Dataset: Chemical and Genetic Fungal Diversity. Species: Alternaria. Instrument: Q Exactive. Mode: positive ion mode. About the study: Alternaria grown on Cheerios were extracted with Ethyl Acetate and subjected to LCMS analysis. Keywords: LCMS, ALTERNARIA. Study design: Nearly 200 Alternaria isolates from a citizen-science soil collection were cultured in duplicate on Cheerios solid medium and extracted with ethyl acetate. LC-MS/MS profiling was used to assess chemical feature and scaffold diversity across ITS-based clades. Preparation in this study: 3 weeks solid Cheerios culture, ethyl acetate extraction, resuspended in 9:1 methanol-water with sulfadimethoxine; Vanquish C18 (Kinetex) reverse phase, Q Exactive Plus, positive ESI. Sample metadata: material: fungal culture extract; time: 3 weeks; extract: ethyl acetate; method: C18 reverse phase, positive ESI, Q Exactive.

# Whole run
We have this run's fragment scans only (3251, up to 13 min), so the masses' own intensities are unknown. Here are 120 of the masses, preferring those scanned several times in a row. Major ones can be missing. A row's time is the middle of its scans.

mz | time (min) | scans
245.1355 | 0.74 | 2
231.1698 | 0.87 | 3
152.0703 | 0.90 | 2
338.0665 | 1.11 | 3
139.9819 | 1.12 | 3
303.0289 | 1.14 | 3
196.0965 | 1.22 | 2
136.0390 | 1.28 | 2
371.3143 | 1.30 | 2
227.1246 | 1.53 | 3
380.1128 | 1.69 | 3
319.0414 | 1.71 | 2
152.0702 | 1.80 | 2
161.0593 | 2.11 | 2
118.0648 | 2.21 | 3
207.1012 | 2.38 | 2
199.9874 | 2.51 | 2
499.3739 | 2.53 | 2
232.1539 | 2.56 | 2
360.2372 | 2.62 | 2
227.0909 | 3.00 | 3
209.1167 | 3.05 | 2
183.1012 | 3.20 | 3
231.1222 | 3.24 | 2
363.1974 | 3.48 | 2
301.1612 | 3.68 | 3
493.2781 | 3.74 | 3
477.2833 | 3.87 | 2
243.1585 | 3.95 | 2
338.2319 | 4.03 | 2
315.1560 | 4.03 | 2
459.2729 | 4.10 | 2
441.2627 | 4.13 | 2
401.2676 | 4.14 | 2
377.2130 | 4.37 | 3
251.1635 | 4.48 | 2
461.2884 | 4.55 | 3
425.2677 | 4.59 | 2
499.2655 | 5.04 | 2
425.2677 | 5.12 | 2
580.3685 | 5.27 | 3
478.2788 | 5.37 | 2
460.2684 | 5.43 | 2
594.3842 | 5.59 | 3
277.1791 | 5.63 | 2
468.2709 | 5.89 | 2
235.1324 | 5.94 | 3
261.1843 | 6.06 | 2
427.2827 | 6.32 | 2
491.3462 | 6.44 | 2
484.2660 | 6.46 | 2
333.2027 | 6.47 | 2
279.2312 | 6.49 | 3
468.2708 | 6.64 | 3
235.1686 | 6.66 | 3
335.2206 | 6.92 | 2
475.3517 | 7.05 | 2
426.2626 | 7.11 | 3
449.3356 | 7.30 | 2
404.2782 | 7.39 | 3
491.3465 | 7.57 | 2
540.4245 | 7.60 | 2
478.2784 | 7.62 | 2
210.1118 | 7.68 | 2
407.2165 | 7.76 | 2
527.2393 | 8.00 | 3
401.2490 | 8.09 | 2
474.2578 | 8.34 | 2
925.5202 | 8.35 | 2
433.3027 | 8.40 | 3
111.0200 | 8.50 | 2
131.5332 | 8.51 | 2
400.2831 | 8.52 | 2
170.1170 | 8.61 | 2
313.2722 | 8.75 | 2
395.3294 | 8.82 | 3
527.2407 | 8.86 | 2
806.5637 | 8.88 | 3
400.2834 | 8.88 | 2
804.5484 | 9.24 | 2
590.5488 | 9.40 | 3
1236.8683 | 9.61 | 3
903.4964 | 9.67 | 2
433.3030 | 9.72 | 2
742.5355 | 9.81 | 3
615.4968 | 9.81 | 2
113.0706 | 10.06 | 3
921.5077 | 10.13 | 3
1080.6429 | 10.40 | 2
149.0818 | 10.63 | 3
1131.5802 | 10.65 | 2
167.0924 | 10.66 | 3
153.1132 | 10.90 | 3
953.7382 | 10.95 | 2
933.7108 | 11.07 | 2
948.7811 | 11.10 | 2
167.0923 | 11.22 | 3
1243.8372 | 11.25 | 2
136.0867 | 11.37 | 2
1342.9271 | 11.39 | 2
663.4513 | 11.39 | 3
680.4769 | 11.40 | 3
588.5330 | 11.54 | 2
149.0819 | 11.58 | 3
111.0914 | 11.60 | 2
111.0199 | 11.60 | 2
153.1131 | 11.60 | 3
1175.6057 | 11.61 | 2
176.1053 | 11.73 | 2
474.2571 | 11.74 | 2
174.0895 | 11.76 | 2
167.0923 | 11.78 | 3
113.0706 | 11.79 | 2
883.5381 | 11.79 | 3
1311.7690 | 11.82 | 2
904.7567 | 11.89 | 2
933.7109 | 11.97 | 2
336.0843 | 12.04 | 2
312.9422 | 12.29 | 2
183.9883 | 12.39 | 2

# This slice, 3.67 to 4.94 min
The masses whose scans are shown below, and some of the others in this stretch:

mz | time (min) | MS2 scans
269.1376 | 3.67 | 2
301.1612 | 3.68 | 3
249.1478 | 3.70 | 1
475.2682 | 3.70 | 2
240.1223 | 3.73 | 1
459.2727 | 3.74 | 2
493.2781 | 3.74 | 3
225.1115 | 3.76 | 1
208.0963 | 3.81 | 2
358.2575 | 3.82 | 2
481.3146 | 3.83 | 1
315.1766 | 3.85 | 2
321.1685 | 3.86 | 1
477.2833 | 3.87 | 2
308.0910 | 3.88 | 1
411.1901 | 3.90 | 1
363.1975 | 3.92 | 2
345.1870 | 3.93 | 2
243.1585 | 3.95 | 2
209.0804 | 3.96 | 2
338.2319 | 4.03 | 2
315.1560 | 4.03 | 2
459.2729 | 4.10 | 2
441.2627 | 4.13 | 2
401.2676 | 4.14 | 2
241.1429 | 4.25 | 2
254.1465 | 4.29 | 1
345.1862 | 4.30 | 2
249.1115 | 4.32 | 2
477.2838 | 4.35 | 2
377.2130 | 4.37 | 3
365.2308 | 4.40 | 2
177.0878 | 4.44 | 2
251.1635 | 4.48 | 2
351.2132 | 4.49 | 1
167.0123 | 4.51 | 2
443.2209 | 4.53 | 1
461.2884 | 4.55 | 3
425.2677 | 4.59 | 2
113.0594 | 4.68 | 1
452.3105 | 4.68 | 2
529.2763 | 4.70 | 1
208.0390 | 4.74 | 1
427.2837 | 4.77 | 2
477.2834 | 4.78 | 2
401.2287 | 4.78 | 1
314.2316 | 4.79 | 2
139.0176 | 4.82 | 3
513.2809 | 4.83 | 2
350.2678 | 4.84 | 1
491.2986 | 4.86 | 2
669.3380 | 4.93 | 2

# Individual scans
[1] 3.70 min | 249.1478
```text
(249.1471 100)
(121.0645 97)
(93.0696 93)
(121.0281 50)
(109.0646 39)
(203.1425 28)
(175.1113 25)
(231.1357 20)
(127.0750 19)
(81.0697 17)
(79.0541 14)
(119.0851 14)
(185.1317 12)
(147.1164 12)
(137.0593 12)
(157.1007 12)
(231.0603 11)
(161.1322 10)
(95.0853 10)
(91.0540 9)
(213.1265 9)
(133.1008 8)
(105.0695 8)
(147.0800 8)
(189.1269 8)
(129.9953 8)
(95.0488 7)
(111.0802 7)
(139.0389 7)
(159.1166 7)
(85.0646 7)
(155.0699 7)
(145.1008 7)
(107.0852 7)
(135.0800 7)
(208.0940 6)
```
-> Ion formula C15H21O3+; adduct and structure open.
Peak formulas, by exact mass: 249.1471 C15H21O3+ precursor | 213.1265 C15H17O+ (loss of 2 H2O) | 203.1425 C14H19O+ (loss of CH2O2) | 189.1269 C13H17O+ (loss of C2H4O2) | 185.1317 C14H17+ (loss of CH2O2 + H2O) | 175.1113 C12H15O+ (loss of C3H6O2) | 161.1322 C12H17+ (loss of C3H4O3) | 159.1166 C12H15+ (loss of C3H6O3) | 157.1007 C12H13+ (loss of C3H8O3) | 155.0699 C8H11O3+ (loss of C7H10) | 147.1164 C11H15+ (loss of C4H6O3) | 147.0800 C10H11O+ (loss of C5H10O2) | 145.1008 C11H13+ (loss of C4H8O3) | 139.0389 C7H7O3+ (loss of C8H14) | 137.0593 C8H9O2+ (loss of C7H12O) | 135.0800 C9H11O+ (loss of C6H10O2) | 133.1008 C10H13+ (loss of C5H8O3) | 127.0750 C7H11O2+ (loss of C8H10O) | 121.0645 C8H9O+ (loss of C7H12O2) | 121.0281 C7H5O2+ (loss of C8H16O) | 119.0851 C9H11+ (loss of C6H10O3) | 111.0802 C7H11O+ (loss of C8H10O2) | 109.0646 C7H9O+ (loss of C8H12O2) | 107.0852 C8H11+ (loss of C7H10O3) | 105.0695 C8H9+ (loss of C7H12O3) | 95.0853 C7H11+ (loss of C8H10O3) | 95.0488 C6H7O+ (loss of C9H14O2) | 93.0696 C7H9+ (loss of C8H12O3) | 91.0540 C7H7+ (loss of C8H14O3) | 85.0646 C5H9O+ (loss of C10H12O2) | 81.0697 C6H9+ (loss of C9H12O3) | 79.0541 C6H7+ (loss of C9H14O3)

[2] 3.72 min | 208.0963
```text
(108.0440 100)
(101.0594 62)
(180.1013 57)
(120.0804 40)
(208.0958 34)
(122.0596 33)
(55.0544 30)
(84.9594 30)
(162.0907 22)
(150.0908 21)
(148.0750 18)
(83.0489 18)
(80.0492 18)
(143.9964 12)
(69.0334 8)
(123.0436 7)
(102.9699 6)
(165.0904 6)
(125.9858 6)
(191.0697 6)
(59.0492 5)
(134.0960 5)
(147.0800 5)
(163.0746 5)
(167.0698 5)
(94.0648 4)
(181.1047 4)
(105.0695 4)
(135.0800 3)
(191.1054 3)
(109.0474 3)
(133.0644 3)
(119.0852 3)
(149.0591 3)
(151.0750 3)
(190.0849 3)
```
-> Ion formula C11H14NO3+; adduct and structure open.
Peak formulas, by exact mass: 208.0958 C11H14NO3+ precursor | 191.0697 C11H11O3+ (loss of NH3) | 180.1013 C10H14NO2+ (loss of CO) | 167.0698 C9H11O3+ (loss of C2H3N) | 165.0904 C10H13O2+ (loss of HNCO) | 163.0746 C10H11O2+ (loss of CH3NO) | 162.0907 C10H12NO+ (loss of CH2O2) | 150.0908 C9H12NO+ (loss of C2H2O2) | 148.0750 C9H10NO+ (loss of C2H4O2) | 147.0800 C10H11O+ (loss of CH3NO2) | 134.0960 C9H12N+ (loss of C2H2O3) | 123.0436 C7H7O2+ (loss of C4H7NO) | 122.0596 C7H8NO+ (loss of C4H6O2) | 120.0804 C8H10N+ (loss of C3H4O3) | 108.0440 C6H6NO+ (loss of C5H8O2) | 101.0594 C5H9O2+ (loss of C6H5NO) | 94.0648 C6H8N+ (loss of C5H6O3) | 83.0489 C5H7O+ (loss of C6H7NO2) | 80.0492 C5H6N+ (loss of C6H8O3) | 69.0334 C4H5O+ (loss of C7H9NO2) | 59.0492 C3H7O+ (loss of C8H7NO2) | 55.0544 C4H7+ (loss of C7H7NO3)

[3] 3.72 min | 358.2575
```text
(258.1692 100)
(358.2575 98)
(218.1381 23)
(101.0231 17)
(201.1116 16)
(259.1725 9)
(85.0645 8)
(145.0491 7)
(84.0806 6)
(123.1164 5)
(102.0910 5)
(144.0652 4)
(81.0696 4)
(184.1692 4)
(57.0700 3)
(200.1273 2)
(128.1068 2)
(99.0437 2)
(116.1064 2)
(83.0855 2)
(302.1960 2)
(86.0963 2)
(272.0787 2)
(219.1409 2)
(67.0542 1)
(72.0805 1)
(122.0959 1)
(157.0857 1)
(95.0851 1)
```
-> Ion C19H36NO5+, likely [M+H]+ of C19H35NO5; structure open.
Peak formulas, by exact mass: 358.2575 C19H36NO5+ precursor | 258.1692 C13H24NO4+ (loss of C6H12O) | 218.1381 C10H20NO4+ (loss of C9H16O) | 201.1116 C10H17O4+ (loss of C9H19NO) | 145.0491 C6H9O4+ | 144.0652 C6H10NO3+ | 123.1164 C9H15+ | 102.0910 C5H12NO+ | 101.0231 C4H5O3+ | 85.0645 C5H9O+ | 84.0806 C5H10N+
Chance of each structure for C19H35NO5 [M+H]+: CCCCOC(=O)CCC(=O)OCCN1C(C)(C)CC(O)CC1(C)C (in silico): 20% | CC(C)COC(=O)CCC(=O)OCCN1C(C)(C)CC(O)CC1(C)C (in silico): 3% | none of these: 77%

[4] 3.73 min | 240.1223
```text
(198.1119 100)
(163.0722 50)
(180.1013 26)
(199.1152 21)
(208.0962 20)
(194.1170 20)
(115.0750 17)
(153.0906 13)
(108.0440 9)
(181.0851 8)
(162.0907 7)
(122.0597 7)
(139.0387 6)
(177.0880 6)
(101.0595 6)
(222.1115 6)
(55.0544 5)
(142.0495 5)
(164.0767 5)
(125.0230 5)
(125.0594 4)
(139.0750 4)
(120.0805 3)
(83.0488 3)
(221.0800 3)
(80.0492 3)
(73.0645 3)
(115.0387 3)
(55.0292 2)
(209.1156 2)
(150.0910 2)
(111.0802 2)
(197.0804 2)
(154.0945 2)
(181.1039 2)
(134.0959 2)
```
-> Ion C12H18NO4+, likely [M+H]+ of C12H17NO4; structure open.
Peak formulas, by exact mass: 222.1115 C12H16NO3+ (loss of H2O) | 208.0962 C11H14NO3+ (loss of CH4O) | 198.1119 C10H16NO3+ (loss of C2H2O) | 194.1170 C11H16NO2+ (loss of CH2O2) | 181.0851 C10H13O3+ (loss of C2H5NO) | 180.1013 C10H14NO2+ (loss of C2H4O2) | 162.0907 C10H12NO+ (loss of C2H6O3) | 153.0906 C9H13O2+ (loss of C3H5NO2) | 142.0495 C6H8NO3+ (loss of C6H10O) | 139.0387 C7H7O3+ (loss of C5H11NO) | 125.0594 C7H9O2+ (loss of C5H9NO2) | 125.0230 C6H5O3+ (loss of C6H13NO) | 122.0597 C7H8NO+ (loss of C5H10O3) | 115.0750 C6H11O2+ (loss of C6H7NO2) | 108.0440 C6H6NO+ (loss of C6H12O3) | 101.0595 C5H9O2+ (loss of C7H9NO2) | 55.0544 C4H7+ (loss of C8H11NO4)

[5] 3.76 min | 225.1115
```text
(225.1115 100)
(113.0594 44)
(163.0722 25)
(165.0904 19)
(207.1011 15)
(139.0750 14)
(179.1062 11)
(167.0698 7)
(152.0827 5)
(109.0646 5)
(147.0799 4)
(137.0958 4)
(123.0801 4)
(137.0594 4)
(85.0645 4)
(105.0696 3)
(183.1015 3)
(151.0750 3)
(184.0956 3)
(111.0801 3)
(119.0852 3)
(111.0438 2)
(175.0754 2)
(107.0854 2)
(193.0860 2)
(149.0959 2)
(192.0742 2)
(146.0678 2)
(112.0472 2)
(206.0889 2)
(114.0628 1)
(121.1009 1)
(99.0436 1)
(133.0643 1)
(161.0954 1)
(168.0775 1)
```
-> Ion formula C12H17O4+; adduct and structure open.
Peak formulas, by exact mass: 225.1115 C12H17O4+ precursor | 207.1011 C12H15O3+ (loss of H2O) | 193.0860 C11H13O3+ (loss of CH4O) | 183.1015 C10H15O3+ (loss of C2H2O) | 179.1062 C11H15O2+ (loss of CH2O2) | 175.0754 C11H11O2+ | 167.0698 C9H11O3+ (loss of C3H6O) | 165.0904 C10H13O2+ (loss of C2H4O2) | 152.0827 C9H12O2+• | 151.0750 C9H11O2+ (loss of C3H6O2) | 149.0959 C10H13O+ (loss of C2H4O3) | 147.0799 C10H11O+ (loss of C2H6O3) | 139.0750 C8H11O2+ (loss of C4H6O2) | 137.0958 C9H13O+ (loss of C3H4O3) | 137.0594 C8H9O2+ (loss of C4H8O2) | 123.0801 C8H11O+ (loss of C4H6O3) | 119.0852 C9H11+ (loss of C3H6O4) | 113.0594 C6H9O2+ (loss of C6H8O2) | 111.0801 C7H11O+ (loss of C5H6O3) | 111.0438 C6H7O2+ (loss of C6H10O2) | 109.0646 C7H9O+ (loss of C5H8O3) | 107.0854 C8H11+ (loss of C4H6O4) | 105.0696 C8H9+ (loss of C4H8O4) | 85.0645 C5H9O+ (loss of C7H8O3)

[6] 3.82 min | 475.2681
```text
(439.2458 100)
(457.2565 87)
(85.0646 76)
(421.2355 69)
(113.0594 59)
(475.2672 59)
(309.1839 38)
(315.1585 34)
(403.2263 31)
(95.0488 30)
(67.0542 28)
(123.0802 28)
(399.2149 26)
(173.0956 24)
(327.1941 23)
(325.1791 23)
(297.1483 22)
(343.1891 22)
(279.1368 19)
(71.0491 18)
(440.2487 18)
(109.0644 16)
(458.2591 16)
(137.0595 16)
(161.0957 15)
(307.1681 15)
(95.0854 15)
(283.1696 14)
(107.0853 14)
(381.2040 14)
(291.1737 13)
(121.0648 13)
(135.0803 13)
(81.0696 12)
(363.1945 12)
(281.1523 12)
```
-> Ion formula C27H39O7+; adduct and structure open.
Peak formulas, by exact mass: 475.2672 C27H39O7+ precursor | 457.2565 C27H37O6+ (loss of H2O) | 439.2458 C27H35O5+ (loss of 2 H2O) | 421.2355 C27H33O4+ (loss of 3 H2O) | 403.2263 C27H31O3+ | 399.2149 C24H31O5+ (loss of C3H8O2) | 381.2040 C24H29O4+ | 363.1945 C24H27O3+ | 343.1891 C21H27O4+ (loss of C6H12O3) | 327.1941 C21H27O3+ (loss of C6H12O4) | 325.1791 C21H25O3+ (loss of C6H14O4) | 315.1585 C19H23O4+ (loss of C8H16O3) | 309.1839 C21H25O2+ (loss of C6H14O5) | 297.1483 C19H21O3+ (loss of C8H18O4) | 281.1523 C19H21O2+ (loss of C8H18O5) | 173.0956 C12H13O+ | 161.0957 C11H13O+ | 137.0595 C8H9O2+ | 135.0803 C9H11O+ | 123.0802 C8H11O+ | 121.0648 C8H9O+ | 113.0594 C6H9O2+ | 109.0644 C7H9O+ | 107.0853 C8H11+ | 95.0854 C7H11+ | 95.0488 C6H7O+ | 85.0646 C5H9O+ | 81.0696 C6H9+ | 71.0491 C4H7O+ | 67.0542 C5H7+

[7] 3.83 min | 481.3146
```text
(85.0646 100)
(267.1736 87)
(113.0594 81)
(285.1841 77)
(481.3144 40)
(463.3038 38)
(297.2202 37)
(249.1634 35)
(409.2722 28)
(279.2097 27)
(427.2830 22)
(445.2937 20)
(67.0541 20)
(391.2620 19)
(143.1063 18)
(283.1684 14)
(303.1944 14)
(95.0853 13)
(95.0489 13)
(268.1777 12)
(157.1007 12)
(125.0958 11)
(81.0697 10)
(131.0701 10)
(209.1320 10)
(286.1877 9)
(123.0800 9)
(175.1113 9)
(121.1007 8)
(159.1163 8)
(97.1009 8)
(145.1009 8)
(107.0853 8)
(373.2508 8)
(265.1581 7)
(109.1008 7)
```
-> Ion C27H45O7+, likely [M+H]+ of C27H44O7; structure open.
Peak formulas, by exact mass: 481.3144 C27H45O7+ precursor | 463.3038 C27H43O6+ (loss of H2O) | 445.2937 C27H41O5+ (loss of 2 H2O) | 427.2830 C27H39O4+ (loss of 3 H2O) | 409.2722 C27H37O3+ | 391.2620 C27H35O2+ | 303.1944 C19H27O3+ (loss of C8H18O4) | 249.1634 C19H21+ | 209.1320 C16H17+ | 175.1113 C12H15O+ | 159.1163 C12H15+ | 157.1007 C12H13+ | 145.1009 C11H13+ | 143.1063 C8H15O2+ | 131.0701 C6H11O3+ | 125.0958 C8H13O+ | 123.0800 C8H11O+ | 121.1007 C9H13+ | 113.0594 C6H9O2+ | 109.1008 C8H13+ | 107.0853 C8H11+ | 97.1009 C7H13+ | 95.0853 C7H11+ | 95.0489 C6H7O+ | 85.0646 C5H9O+ | 81.0697 C6H9+ | 67.0541 C5H7+

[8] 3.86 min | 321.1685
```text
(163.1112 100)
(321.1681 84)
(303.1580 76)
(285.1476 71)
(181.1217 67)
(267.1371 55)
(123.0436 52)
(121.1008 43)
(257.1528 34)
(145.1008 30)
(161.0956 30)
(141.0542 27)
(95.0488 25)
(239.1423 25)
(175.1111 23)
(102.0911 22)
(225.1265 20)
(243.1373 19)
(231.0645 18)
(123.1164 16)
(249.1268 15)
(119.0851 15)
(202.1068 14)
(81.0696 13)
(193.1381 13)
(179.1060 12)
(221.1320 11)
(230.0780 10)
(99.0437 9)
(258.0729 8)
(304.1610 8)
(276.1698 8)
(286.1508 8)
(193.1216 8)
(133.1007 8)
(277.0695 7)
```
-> Ion C18H25O5+, likely [M+H]+ of C18H24O5; structure open.
Peak formulas, by exact mass: 321.1681 C18H25O5+ precursor | 303.1580 C18H23O4+ (loss of H2O) | 285.1476 C18H21O3+ (loss of 2 H2O) | 267.1371 C18H19O2+ (loss of 3 H2O) | 257.1528 C17H21O2+ (loss of CH2O2 + H2O) | 249.1268 C18H17O+ | 243.1373 C16H19O2+ (loss of C2H6O3) | 239.1423 C17H19O+ | 225.1265 C16H17O+ | 221.1320 C17H17+ | 193.1216 C12H17O2+ (loss of C6H8O3) | 181.1217 C11H17O2+ (loss of C7H8O3) | 179.1060 C11H15O2+ (loss of C7H10O3) | 175.1111 C12H15O+ (loss of C6H10O4) | 163.1112 C11H15O+ (loss of C7H10O4) | 161.0956 C11H13O+ (loss of C7H12O4) | 145.1008 C11H13+ (loss of C7H12O5) | 141.0542 C7H9O3+ (loss of C11H16O2) | 133.1007 C10H13+ (loss of C8H12O5) | 123.1164 C9H15+ (loss of C9H10O5) | 123.0436 C7H7O2+ (loss of C11H18O3) | 121.1008 C9H13+ | 119.0851 C9H11+ | 99.0437 C5H7O2+ | 95.0488 C6H7O+ | 81.0696 C6H9+
Chance of each structure for C18H24O5 [M+H]+: CC12CCC3C(CCC4(O)C(O)C(=O)C=CC34O)C1CCC2=O: 4% | Tricycloalternarene L, CC(CCC(=O)O)C1=CCC2(C)OC3=C(CC12)C(=O)CCC3O: 3% | Tricycloalternarene a, CC(CCC(=O)O)C1=CCC2(C)OC3=C(CC12)C(=O)C(O)CC3: 3% | none of these: 90%

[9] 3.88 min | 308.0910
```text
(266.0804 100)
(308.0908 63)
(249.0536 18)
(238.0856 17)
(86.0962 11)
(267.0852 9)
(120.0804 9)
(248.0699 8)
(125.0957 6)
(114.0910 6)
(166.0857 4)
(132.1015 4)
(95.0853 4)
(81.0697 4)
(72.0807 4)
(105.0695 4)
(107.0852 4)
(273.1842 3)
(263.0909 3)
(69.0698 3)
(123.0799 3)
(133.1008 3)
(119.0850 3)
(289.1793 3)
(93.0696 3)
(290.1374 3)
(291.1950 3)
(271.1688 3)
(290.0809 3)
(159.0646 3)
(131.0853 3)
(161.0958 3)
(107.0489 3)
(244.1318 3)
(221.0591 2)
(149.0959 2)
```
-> Ion C18H14NO4+, likely [M+H]+ of C18H13NO4; structure open.
Peak formulas, by exact mass: 308.0908 C18H14NO4+ precursor | 266.0804 C16H12NO3+ (loss of C2H2O) | 249.0536 C16H9O3+ (loss of C2H5NO) | 248.0699 C16H10NO2+ (loss of C2H4O2) | 238.0856 C15H12NO2+ (loss of C3H2O2)

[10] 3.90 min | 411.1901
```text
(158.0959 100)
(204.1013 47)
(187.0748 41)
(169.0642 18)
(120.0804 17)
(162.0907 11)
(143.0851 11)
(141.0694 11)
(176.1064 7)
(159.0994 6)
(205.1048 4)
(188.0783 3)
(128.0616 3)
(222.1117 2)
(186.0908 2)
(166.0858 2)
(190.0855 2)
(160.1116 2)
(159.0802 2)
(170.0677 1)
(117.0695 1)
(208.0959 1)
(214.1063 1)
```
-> Ion C23H27N2O5+, likely [M+H]+ of C23H26N2O5; structure open.
Peak formulas, by exact mass: 204.1013 C12H14NO2+ | 187.0748 C12H11O2+ | 176.1064 C11H14NO+ | 169.0642 C12H9O+ | 162.0907 C10H12NO+ | 158.0959 C11H12N+ | 143.0851 C11H11+ | 141.0694 C11H9+ | 120.0804 C8H10N+

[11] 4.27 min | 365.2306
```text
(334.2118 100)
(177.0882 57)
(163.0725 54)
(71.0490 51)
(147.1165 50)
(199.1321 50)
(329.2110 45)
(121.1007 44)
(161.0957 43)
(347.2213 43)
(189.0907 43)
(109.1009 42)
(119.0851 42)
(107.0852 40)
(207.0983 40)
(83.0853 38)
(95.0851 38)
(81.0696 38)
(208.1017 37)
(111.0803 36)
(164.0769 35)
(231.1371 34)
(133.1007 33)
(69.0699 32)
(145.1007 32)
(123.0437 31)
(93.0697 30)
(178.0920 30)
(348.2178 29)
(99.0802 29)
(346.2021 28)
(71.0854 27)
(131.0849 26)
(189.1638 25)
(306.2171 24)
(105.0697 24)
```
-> Ion C21H33O5+, likely [M+H]+ of C21H32O5; structure open.
Peak formulas, by exact mass: 347.2213 C21H31O4+ (loss of H2O) | 329.2110 C21H29O3+ (loss of 2 H2O) | 306.2171 C19H30O3+• | 231.1371 C15H19O2+ (loss of C6H14O3) | 199.1321 C11H19O3+ (loss of C10H14O2) | 189.1638 C14H21+ (loss of C7H12O5) | 189.0907 C12H13O2+ (loss of C9H20O3) | 161.0957 C11H13O+ | 147.1165 C11H15+ | 145.1007 C11H13+ | 133.1007 C10H13+ | 131.0849 C10H11+ | 123.0437 C7H7O2+ | 121.1007 C9H13+ | 119.0851 C9H11+ | 111.0803 C7H11O+ | 109.1009 C8H13+ | 107.0852 C8H11+ | 105.0697 C8H9+ | 99.0802 C6H11O+ | 95.0851 C7H11+ | 93.0697 C7H9+ | 83.0853 C6H11+ | 81.0696 C6H9+ | 71.0854 C5H11+ | 71.0490 C4H7O+ | 69.0699 C5H9+

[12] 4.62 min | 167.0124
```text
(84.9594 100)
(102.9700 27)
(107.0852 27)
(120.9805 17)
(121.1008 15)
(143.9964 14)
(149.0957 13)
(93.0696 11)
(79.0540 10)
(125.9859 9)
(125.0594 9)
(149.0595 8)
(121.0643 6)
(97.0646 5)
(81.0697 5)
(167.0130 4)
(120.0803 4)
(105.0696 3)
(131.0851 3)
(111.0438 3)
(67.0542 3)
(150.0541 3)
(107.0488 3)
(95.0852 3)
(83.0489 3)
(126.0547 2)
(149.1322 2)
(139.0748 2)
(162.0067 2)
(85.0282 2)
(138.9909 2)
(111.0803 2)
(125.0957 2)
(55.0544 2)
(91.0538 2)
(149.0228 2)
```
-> Reads as inorganic or metal-containing ion. This scan alone may not settle the call.

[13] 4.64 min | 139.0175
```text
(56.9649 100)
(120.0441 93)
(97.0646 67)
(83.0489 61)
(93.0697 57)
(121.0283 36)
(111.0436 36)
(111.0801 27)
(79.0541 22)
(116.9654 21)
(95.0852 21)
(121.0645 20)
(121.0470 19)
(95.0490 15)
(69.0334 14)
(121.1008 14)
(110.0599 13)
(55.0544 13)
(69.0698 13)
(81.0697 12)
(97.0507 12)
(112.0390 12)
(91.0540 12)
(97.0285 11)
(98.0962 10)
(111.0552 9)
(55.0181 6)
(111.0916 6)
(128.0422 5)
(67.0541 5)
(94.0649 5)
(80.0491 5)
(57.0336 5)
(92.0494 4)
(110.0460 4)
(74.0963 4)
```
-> Likely calcium adduct ion: CaC4H7N2O+. This scan alone may not settle the call.

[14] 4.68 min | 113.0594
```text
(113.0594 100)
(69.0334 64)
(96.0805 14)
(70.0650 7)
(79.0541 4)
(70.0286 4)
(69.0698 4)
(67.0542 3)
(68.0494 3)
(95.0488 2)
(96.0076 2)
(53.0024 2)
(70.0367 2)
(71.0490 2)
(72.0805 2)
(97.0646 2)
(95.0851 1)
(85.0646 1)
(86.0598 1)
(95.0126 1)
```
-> By mass alone: 79.0541 C6H7+, 70.0286 C3H4NO+, 69.0698 C5H9+, 69.0334 C4H5O+, 67.0542 C5H7+.

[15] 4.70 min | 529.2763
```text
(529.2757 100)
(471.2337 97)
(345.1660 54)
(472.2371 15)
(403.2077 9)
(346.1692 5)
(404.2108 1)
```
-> Ion C28H42NaO8+, likely [M+Na]+ of C28H42O8; structure open.
Peak formulas, by exact mass: 529.2757 C28H42NaO8+ precursor | 471.2337 C25H36NaO7+ (loss of C3H6O) | 403.2077 C21H32NaO6+ (loss of C7H10O2) | 345.1660 C18H26NaO5+ (loss of C10H16O3)

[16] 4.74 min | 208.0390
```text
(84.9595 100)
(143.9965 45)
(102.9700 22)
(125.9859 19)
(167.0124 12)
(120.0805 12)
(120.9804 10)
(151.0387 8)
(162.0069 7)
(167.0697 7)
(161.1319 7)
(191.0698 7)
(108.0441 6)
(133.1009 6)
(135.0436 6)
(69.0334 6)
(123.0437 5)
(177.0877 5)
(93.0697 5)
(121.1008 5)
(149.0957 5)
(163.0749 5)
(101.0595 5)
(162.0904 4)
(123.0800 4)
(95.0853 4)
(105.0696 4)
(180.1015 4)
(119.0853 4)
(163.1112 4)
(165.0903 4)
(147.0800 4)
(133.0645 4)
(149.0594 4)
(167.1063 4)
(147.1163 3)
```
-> By mass alone: 69.0334 C4H5O+.

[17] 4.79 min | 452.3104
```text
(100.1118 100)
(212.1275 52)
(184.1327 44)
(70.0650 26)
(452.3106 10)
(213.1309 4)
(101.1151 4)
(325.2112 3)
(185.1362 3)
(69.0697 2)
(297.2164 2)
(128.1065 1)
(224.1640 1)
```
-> Ion formula probably C24H42N3O5+. Class: Peptidomimetics.
Peak formulas, by exact mass: 452.3106 C24H42N3O5+ precursor | 212.1275 C11H18NO3+ | 184.1327 C10H18NO2+ | 100.1118 C6H14N+ | 70.0650 C4H8N+

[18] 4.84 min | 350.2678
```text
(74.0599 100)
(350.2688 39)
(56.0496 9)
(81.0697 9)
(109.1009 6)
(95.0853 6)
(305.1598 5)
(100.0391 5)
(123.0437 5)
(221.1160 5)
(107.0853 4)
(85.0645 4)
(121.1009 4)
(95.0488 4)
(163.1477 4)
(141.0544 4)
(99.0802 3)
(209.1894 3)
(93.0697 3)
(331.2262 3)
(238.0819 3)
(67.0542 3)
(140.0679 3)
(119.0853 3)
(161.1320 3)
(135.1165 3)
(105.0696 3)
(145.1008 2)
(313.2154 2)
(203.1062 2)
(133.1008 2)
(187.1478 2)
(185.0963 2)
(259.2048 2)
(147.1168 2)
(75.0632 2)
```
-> Ion formula C21H36NO3+; adduct and structure open.
Peak formulas, by exact mass: 350.2688 C21H36NO3+ precursor | 221.1160 C13H17O3+ (loss of C8H19N) | 123.0437 C7H7O2+ | 109.1009 C8H13+ | 107.0853 C8H11+ | 100.0391 C4H6NO2+ | 95.0853 C7H11+ | 85.0645 C5H9O+ | 81.0697 C6H9+ | 74.0599 C3H8NO+ | 56.0496 C3H6N+

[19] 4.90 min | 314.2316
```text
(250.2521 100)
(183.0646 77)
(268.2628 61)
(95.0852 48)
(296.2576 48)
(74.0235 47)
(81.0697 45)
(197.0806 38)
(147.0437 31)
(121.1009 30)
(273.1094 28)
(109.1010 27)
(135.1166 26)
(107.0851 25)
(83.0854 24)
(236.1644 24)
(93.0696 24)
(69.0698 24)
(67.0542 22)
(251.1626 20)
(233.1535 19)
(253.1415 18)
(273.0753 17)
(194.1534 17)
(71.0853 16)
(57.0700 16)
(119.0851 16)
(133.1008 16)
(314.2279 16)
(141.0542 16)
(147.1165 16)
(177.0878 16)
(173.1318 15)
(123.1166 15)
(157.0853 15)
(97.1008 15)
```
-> Ion formula probably C17H32NO4+.
Peak formulas, by exact mass: 251.1626 C15H23O3+ | 236.1644 C14H22NO2+ | 233.1535 C15H21O2+ | 194.1534 C12H20NO+ (loss of C5H12O3) | 157.0853 C8H13O3+ (loss of C9H19NO) | 147.1165 C11H15+ | 147.0437 C9H7O2+ | 141.0542 C7H9O3+ (loss of C10H23NO) | 135.1166 C10H15+ (loss of C7H17NO4) | 133.1008 C10H13+ | 123.1166 C9H15+ (loss of C8H17NO4) | 121.1009 C9H13+ (loss of C8H19NO4) | 119.0851 C9H11+ | 109.1010 C8H13+ | 107.0851 C8H11+ | 97.1008 C7H13+ | 95.0852 C7H11+ | 93.0696 C7H9+ | 83.0854 C6H11+ | 81.0697 C6H9+ | 71.0853 C5H11+ | 69.0698 C5H9+ | 67.0542 C5H7+ | 57.0700 C4H9+

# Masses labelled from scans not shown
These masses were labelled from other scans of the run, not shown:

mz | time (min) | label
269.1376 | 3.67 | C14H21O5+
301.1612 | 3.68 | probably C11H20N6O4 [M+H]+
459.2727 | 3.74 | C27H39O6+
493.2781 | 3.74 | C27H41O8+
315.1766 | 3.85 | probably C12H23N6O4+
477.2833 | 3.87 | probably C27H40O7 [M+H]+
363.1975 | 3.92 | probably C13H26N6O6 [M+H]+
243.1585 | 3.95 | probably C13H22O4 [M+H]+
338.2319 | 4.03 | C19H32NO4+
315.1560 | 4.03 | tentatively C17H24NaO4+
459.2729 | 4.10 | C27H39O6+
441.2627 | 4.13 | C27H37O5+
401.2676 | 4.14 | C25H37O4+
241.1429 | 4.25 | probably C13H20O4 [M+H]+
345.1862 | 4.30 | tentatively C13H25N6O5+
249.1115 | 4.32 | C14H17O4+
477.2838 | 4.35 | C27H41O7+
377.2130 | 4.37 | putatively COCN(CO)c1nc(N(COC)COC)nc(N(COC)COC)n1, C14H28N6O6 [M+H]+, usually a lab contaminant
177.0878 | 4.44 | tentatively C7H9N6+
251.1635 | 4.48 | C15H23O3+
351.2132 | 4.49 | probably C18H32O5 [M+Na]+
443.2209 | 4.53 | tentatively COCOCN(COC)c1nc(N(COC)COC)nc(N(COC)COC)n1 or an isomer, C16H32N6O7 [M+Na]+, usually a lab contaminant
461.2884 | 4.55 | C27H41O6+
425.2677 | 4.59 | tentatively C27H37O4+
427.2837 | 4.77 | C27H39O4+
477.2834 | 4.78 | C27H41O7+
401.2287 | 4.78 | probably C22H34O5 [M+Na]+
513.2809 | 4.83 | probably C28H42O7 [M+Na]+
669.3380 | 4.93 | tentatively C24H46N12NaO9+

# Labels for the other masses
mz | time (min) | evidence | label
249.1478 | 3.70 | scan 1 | C15H21O3+
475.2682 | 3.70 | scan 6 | C27H39O7+
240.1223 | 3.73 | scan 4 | probably C12H17NO4 [M+H]+
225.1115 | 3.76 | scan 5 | C12H17O4+
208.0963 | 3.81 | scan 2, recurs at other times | C11H14NO3+ (perhaps background, or a peak's tail)
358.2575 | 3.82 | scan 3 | probably C19H35NO5 [M+H]+
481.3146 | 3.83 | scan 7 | probably C27H44O7 [M+H]+
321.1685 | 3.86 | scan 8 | probably C18H24O5 [M+H]+
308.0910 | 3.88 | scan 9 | probably C18H13NO4 [M+H]+
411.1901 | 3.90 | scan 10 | probably C23H26N2O5 [M+H]+
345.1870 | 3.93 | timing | probably [M+H-H2O]+ of the molecule that gives 363.1975 (C13H26N6O6)
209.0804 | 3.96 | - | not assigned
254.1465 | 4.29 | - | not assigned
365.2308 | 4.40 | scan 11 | probably C21H32O5 [M+H]+
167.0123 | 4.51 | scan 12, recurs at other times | probably an inorganic or metal-containing ion (perhaps background, or a peak's tail)
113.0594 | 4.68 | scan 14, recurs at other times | not assigned (perhaps background, or a peak's tail)
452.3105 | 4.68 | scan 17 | tentatively C24H42N3O5+
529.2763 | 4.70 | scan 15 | probably C28H42O8 [M+Na]+
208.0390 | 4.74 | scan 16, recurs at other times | not assigned (perhaps background, or a peak's tail)
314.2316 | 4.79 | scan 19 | tentatively C17H32NO4+
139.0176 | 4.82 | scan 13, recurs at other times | probably a calcium adduct ion (perhaps background, or a peak's tail)
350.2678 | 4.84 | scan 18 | C21H36NO3+
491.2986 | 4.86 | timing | probably [M+H]+ of the molecule that gives 513.2809 (C28H42O7)

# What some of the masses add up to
- At 3.92 min, 2 masses probably come from one molecule, C13H26N6O6: 363.1975 [M+H]+ and 345.1870 [M+H-H2O]+.
- At 4.83 min, 2 masses probably come from one molecule, C28H42O7: 513.2809 [M+Na]+ and 491.2986 [M+H]+.